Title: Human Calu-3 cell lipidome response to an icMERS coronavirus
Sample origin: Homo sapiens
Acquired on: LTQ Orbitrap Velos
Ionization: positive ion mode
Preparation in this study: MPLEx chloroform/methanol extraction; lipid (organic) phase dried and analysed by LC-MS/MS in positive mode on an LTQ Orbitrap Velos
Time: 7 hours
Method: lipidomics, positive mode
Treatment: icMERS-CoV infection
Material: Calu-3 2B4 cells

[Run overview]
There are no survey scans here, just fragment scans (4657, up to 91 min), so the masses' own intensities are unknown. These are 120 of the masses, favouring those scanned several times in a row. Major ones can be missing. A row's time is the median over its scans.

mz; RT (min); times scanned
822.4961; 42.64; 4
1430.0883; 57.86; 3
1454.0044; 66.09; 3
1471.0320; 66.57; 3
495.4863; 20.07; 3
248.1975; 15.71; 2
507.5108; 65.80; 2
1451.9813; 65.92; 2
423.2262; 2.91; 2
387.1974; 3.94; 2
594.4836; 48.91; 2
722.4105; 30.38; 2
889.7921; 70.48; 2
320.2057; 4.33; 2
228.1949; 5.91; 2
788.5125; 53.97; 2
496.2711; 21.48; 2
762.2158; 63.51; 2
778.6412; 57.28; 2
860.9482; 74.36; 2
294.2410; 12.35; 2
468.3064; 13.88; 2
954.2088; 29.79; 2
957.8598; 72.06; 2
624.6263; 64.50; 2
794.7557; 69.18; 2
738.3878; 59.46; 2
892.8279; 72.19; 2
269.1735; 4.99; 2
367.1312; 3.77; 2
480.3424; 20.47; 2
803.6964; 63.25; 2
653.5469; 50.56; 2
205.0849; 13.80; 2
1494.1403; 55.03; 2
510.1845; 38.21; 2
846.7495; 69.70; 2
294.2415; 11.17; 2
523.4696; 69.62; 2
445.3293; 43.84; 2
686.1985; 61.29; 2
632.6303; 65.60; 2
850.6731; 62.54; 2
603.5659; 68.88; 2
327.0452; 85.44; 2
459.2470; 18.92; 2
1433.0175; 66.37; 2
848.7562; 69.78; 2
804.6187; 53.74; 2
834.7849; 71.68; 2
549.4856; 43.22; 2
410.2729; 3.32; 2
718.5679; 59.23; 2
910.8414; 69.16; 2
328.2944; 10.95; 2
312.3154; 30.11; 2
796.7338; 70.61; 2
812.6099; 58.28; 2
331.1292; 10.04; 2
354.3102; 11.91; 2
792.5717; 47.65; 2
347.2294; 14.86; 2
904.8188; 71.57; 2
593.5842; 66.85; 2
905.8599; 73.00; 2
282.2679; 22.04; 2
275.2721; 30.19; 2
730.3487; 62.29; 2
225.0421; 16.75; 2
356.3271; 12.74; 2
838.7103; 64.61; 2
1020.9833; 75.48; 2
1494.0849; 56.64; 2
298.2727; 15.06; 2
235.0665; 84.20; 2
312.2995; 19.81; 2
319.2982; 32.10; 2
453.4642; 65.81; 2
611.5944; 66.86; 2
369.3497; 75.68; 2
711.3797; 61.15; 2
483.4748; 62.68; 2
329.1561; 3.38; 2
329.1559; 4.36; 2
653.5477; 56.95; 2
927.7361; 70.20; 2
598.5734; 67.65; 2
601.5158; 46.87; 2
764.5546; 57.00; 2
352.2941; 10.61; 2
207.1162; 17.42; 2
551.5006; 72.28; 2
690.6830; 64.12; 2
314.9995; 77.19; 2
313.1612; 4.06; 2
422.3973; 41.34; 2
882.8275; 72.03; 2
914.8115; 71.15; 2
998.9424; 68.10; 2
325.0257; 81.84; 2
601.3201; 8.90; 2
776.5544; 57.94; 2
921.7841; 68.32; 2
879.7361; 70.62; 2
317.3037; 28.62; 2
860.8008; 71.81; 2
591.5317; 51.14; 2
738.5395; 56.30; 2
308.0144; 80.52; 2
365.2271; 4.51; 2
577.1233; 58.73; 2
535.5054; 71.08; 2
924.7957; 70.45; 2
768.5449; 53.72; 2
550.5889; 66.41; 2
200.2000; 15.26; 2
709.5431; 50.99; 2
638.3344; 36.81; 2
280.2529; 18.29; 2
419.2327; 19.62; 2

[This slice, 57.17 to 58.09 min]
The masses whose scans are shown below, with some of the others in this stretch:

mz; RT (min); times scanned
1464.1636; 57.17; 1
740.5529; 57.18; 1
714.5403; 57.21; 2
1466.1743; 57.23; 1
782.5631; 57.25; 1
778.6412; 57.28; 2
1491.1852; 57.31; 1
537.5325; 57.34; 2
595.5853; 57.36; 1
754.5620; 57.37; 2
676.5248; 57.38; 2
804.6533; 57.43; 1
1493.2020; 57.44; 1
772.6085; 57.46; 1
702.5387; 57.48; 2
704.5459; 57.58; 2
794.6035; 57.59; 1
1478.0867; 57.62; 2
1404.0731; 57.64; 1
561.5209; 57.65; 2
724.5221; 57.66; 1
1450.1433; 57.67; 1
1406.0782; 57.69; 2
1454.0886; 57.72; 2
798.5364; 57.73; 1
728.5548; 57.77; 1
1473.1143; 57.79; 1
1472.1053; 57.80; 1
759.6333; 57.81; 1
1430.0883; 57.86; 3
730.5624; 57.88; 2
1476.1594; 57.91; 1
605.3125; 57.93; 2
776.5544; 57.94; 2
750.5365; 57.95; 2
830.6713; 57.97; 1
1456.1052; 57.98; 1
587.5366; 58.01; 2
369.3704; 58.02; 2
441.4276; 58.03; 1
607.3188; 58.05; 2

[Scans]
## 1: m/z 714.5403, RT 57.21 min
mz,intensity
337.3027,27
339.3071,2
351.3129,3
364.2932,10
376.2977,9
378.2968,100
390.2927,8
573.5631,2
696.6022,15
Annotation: Composition C40H77NO7P+; not identified further. This scan alone may not settle the call.

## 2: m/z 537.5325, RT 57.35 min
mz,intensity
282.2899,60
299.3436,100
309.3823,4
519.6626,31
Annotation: Composition C34H69N2O2+; not identified further. This scan alone may not settle the call.

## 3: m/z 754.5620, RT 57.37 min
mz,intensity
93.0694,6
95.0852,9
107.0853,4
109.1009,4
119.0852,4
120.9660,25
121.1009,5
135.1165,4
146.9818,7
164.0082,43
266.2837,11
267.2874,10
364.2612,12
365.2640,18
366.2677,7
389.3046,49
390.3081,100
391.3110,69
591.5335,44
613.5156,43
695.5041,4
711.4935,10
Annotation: Low-mass fragments fit 121.1009 C9H13+, 95.0852 C7H11+, 93.0694 C7H9+. No formula scored well. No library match.

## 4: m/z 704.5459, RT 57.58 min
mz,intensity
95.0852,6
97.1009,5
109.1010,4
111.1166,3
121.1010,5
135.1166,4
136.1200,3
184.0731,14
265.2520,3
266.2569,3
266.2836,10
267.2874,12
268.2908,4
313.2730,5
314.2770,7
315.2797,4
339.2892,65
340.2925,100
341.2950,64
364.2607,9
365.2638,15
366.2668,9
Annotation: Best ion formula, uncertain: C39H77NO7P+. The selected precursor is its M+2 isotope peak.

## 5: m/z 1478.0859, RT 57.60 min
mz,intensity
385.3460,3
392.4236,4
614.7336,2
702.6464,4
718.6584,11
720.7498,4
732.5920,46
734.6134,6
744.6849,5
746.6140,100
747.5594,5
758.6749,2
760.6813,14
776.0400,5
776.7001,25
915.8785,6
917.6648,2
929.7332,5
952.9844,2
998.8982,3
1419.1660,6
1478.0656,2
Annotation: Best ion formula, uncertain: C82H156N2NaO14P2+. Another ion of the same compound would help confirm this. Some main peaks are unassigned, so the spectrum may be mixed.

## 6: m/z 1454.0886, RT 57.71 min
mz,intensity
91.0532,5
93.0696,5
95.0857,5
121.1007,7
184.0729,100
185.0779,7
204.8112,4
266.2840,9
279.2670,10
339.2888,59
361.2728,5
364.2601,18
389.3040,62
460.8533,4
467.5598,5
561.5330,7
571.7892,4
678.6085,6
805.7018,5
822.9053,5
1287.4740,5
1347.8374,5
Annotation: Low-mass fragments fit 121.1007 C9H13+, 95.0857 C7H11+, 93.0696 C7H9+. No formula scored well. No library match.

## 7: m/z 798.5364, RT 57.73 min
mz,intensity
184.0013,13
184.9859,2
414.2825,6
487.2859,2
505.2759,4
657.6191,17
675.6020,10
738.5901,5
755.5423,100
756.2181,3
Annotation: Best ion formula, uncertain: C45H78NNaO7P+. This scan alone may not settle the call.

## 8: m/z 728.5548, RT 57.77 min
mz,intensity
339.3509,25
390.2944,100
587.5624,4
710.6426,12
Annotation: Best ion formula, uncertain: C41H79NO7P+. This scan alone may not settle the call.

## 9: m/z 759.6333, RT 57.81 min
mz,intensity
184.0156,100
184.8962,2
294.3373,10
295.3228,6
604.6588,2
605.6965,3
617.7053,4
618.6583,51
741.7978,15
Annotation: Probably SM 38:1;O2, C43H87N2O6P, as [M+H]+.
Fragment ions:
- m/z 184.0156 C7H7NO3P+

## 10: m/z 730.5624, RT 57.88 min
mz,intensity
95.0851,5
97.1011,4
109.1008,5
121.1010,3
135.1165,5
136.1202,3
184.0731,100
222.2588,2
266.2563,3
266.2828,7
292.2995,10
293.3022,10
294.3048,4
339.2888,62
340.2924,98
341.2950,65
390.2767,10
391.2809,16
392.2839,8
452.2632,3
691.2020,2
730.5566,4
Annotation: Best ion formula, uncertain: C41H79NO7P+. The selected precursor is its M+2 isotope peak.

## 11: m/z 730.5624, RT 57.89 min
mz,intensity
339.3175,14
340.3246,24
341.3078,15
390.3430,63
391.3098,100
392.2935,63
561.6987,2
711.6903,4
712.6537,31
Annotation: Best ion formula, uncertain: C41H79NO7P+. The selected precursor is its M+2 isotope peak.

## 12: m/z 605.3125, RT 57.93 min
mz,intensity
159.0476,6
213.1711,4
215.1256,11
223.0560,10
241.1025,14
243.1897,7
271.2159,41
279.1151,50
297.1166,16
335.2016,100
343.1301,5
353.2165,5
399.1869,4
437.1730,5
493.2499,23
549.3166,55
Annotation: [M+H]+ of C33H50O6P2, probably Bis (2,4-di-tert-butylphenyl) pentaerythritol diphosphite, CC(C)(C)c1ccc(OP2OCC3(CO2)COP(Oc2ccc(C(C)(C)C)cc2C(C)(C)C)OC3)c(C(C)(C)C)c1. Class: Benzene and substituted derivatives. This scan alone may not settle the call.
Candidates for C33H50O6P2 [M+H]+, with the chance of each:
- Bis (2,4-di-tert-butylphenyl) pentaerythritol diphosphite, CC(C)(C)c1ccc(OP2OCC3(CO2)COP(Oc2ccc(C(C)(C)C)cc2C(C)(C)C)OC3)c(C(C)(C)C)c1: 0.73
- something else: 0.27
Fragment ions:
- m/z 279.1151 C15H20O3P+
- m/z 335.2016 C23H27O2+

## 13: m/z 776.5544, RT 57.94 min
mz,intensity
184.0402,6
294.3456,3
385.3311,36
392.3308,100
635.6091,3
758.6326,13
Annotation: Composition C45H79NO7P+; not identified further. Class: Glycerophospholipids. This scan alone may not settle the call.
Fragment ions:
- m/z 385.3311 C23H45O4+
- m/z 392.3308 C28H42N+

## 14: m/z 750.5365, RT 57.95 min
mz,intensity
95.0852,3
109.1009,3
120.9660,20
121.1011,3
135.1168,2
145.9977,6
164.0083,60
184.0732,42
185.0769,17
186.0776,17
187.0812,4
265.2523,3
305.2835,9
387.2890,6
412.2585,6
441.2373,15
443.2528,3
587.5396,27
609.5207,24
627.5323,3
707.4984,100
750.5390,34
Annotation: Best ion formula, uncertain: C41H78NNaO7P+. This scan alone may not settle the call.
Fragment ions:
- m/z 145.9977 C2H6NNaO3P+
- m/z 164.0083 C2H8NNaO4P+
- m/z 305.2835 C21H37O+
- m/z 387.2890 C25H39O3+
- m/z 412.2585 C20H40NNaO4P+
- m/z 441.2373 C21H39NaO6P+
- m/z 587.5396 C39H71O3+
- m/z 609.5207 C39H70NaO3+
- m/z 707.4984 C39H73NaO7P+ loss of C2H5N
- m/z 750.5390 C41H78NNaO7P+ (precursor)

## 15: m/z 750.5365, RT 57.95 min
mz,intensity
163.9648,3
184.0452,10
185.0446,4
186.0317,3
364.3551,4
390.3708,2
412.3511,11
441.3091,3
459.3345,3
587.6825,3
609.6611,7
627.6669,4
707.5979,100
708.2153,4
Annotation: Best ion formula, uncertain: C41H78NNaO7P+. This scan alone may not settle the call. Some main peaks are unassigned, so the spectrum may be mixed.

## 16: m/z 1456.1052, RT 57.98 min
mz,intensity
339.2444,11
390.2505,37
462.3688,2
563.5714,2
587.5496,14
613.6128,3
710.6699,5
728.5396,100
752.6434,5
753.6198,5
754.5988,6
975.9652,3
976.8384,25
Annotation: Best ion formula, uncertain: C82H157N2O14P2+. Another ion of the same compound would help confirm this. Some main peaks are unassigned, so the spectrum may be mixed.

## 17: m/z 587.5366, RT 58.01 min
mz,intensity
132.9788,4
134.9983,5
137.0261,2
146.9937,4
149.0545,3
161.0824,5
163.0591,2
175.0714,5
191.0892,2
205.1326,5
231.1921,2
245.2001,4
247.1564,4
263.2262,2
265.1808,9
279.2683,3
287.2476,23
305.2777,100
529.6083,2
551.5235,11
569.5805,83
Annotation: Best ion formula, uncertain: C39H71O3+. This scan alone may not settle the call. Some main peaks are unassigned, so the spectrum may be mixed.

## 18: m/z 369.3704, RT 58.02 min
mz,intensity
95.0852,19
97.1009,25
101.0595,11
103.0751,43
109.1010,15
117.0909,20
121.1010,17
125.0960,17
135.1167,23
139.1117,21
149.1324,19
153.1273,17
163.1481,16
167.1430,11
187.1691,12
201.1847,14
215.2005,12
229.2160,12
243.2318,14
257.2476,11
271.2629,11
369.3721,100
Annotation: [M+H]+ of C24H48O2; a weak lead is Methyl tricosanoate, CCCCCCCCCCCCCCCCCCCCCCC(=O)OC or something close to it. Class: Fatty Acyls.
Candidates for C24H48O2 [M+H]+, with the chance of each:
- Methyl tricosanoate, CCCCCCCCCCCCCCCCCCCCCCC(=O)OC: 0.40
- Ethyl docosanoate, CCCCCCCCCCCCCCCCCCCCCC(=O)OCC: 0.05
- something else: 0.55
Fragment ions:
- m/z 95.0852 C7H11+
- m/z 97.1009 C7H13+
- m/z 101.0595 C5H9O2+
- m/z 103.0751 C5H11O2+
- m/z 109.1010 C8H13+
- m/z 117.0909 C6H13O2+
- m/z 121.1010 C9H13+
- m/z 125.0960 C8H13O+
- m/z 135.1167 C10H15+
- m/z 139.1117 C9H15O+
- m/z 149.1324 C11H17+
- m/z 153.1273 C10H17O+
- m/z 163.1481 C12H19+
- m/z 167.1430 C11H19O+
- m/z 187.1691 C11H23O2+
- m/z 201.1847 C12H25O2+
- m/z 215.2005 C13H27O2+
- m/z 229.2160 C14H29O2+
- m/z 243.2318 C15H31O2+
- m/z 257.2476 C16H33O2+
- m/z 271.2629 C17H35O2+ loss of C7H14
- m/z 369.3721 C24H49O2+ (precursor)

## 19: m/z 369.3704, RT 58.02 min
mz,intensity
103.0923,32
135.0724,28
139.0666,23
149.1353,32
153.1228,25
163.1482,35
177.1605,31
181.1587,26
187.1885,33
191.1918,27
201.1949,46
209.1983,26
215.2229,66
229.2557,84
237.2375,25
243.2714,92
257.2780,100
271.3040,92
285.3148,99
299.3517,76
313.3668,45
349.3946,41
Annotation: Best ion formula, uncertain: C24H49O2+. This scan alone may not settle the call. Some main peaks are unassigned, so the spectrum may be mixed.

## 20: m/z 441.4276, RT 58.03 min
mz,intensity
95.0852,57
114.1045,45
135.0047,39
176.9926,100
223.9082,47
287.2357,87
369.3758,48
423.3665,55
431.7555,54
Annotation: Best ion formula, uncertain: C28H57O3+. Another ion of the same compound would help confirm this.

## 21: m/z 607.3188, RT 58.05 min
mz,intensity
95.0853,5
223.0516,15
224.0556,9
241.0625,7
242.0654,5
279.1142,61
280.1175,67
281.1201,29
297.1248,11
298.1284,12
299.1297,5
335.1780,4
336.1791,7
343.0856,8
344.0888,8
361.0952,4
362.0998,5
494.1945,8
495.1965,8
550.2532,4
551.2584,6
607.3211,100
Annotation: Best ion formula, uncertain: C33H51O6P2+. The selected precursor is its M+2 isotope peak.

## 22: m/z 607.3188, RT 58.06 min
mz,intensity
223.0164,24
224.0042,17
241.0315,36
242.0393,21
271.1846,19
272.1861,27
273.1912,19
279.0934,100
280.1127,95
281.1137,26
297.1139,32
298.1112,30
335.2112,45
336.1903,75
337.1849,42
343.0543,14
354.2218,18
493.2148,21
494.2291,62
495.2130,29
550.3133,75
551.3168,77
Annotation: Best ion formula, uncertain: C33H51O6P2+. The selected precursor is its M+2 isotope peak.

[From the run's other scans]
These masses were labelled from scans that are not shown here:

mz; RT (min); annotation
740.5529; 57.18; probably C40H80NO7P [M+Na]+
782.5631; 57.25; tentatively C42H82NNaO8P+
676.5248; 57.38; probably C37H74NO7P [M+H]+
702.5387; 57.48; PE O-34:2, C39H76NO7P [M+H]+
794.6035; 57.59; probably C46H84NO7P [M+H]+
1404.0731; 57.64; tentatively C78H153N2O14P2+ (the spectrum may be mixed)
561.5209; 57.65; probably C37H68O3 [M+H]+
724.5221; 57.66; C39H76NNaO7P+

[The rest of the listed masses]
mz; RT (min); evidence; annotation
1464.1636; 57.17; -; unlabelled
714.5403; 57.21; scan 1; probably C40H77NO7P+
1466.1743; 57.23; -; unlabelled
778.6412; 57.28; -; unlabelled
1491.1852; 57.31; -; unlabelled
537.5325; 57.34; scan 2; probably C34H69N2O2+
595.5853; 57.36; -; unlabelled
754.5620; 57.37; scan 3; unlabelled
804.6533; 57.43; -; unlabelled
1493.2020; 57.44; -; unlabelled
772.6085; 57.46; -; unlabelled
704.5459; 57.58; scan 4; perhaps an isotope peak of C39H77NO7P+
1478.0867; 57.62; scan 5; tentatively C82H156N2NaO14P2+ (the spectrum may be mixed)
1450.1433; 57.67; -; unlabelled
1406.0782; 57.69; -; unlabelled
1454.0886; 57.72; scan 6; unlabelled
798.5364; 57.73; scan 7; tentatively C45H78NNaO7P+
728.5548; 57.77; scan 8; tentatively C41H79NO7P+
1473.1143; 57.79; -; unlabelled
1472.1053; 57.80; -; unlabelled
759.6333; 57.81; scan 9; likely SM 38:1;O2, C43H87N2O6P [M+H]+
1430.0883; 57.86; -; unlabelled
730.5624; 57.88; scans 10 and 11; perhaps an isotope peak of C41H79NO7P+
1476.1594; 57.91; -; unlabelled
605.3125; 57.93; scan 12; likely Bis (2,4-di-tert-butylphenyl) pentaerythritol diphosphite, C33H50O6P2 [M+H]+, usually a lab contaminant
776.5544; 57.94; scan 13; probably C45H79NO7P+
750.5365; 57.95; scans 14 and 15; tentatively C41H78NNaO7P+
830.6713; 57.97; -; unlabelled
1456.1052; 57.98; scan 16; tentatively C82H157N2O14P2+ (the spectrum may be mixed)
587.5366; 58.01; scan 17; tentatively C39H71O3+ (the spectrum may be mixed)
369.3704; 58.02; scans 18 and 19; tentatively Methyl tricosanoate or an isomer, C24H48O2 [M+H]+
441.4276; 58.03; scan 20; tentatively C28H57O3+
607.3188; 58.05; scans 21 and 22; perhaps an isotope peak of C33H51O6P2+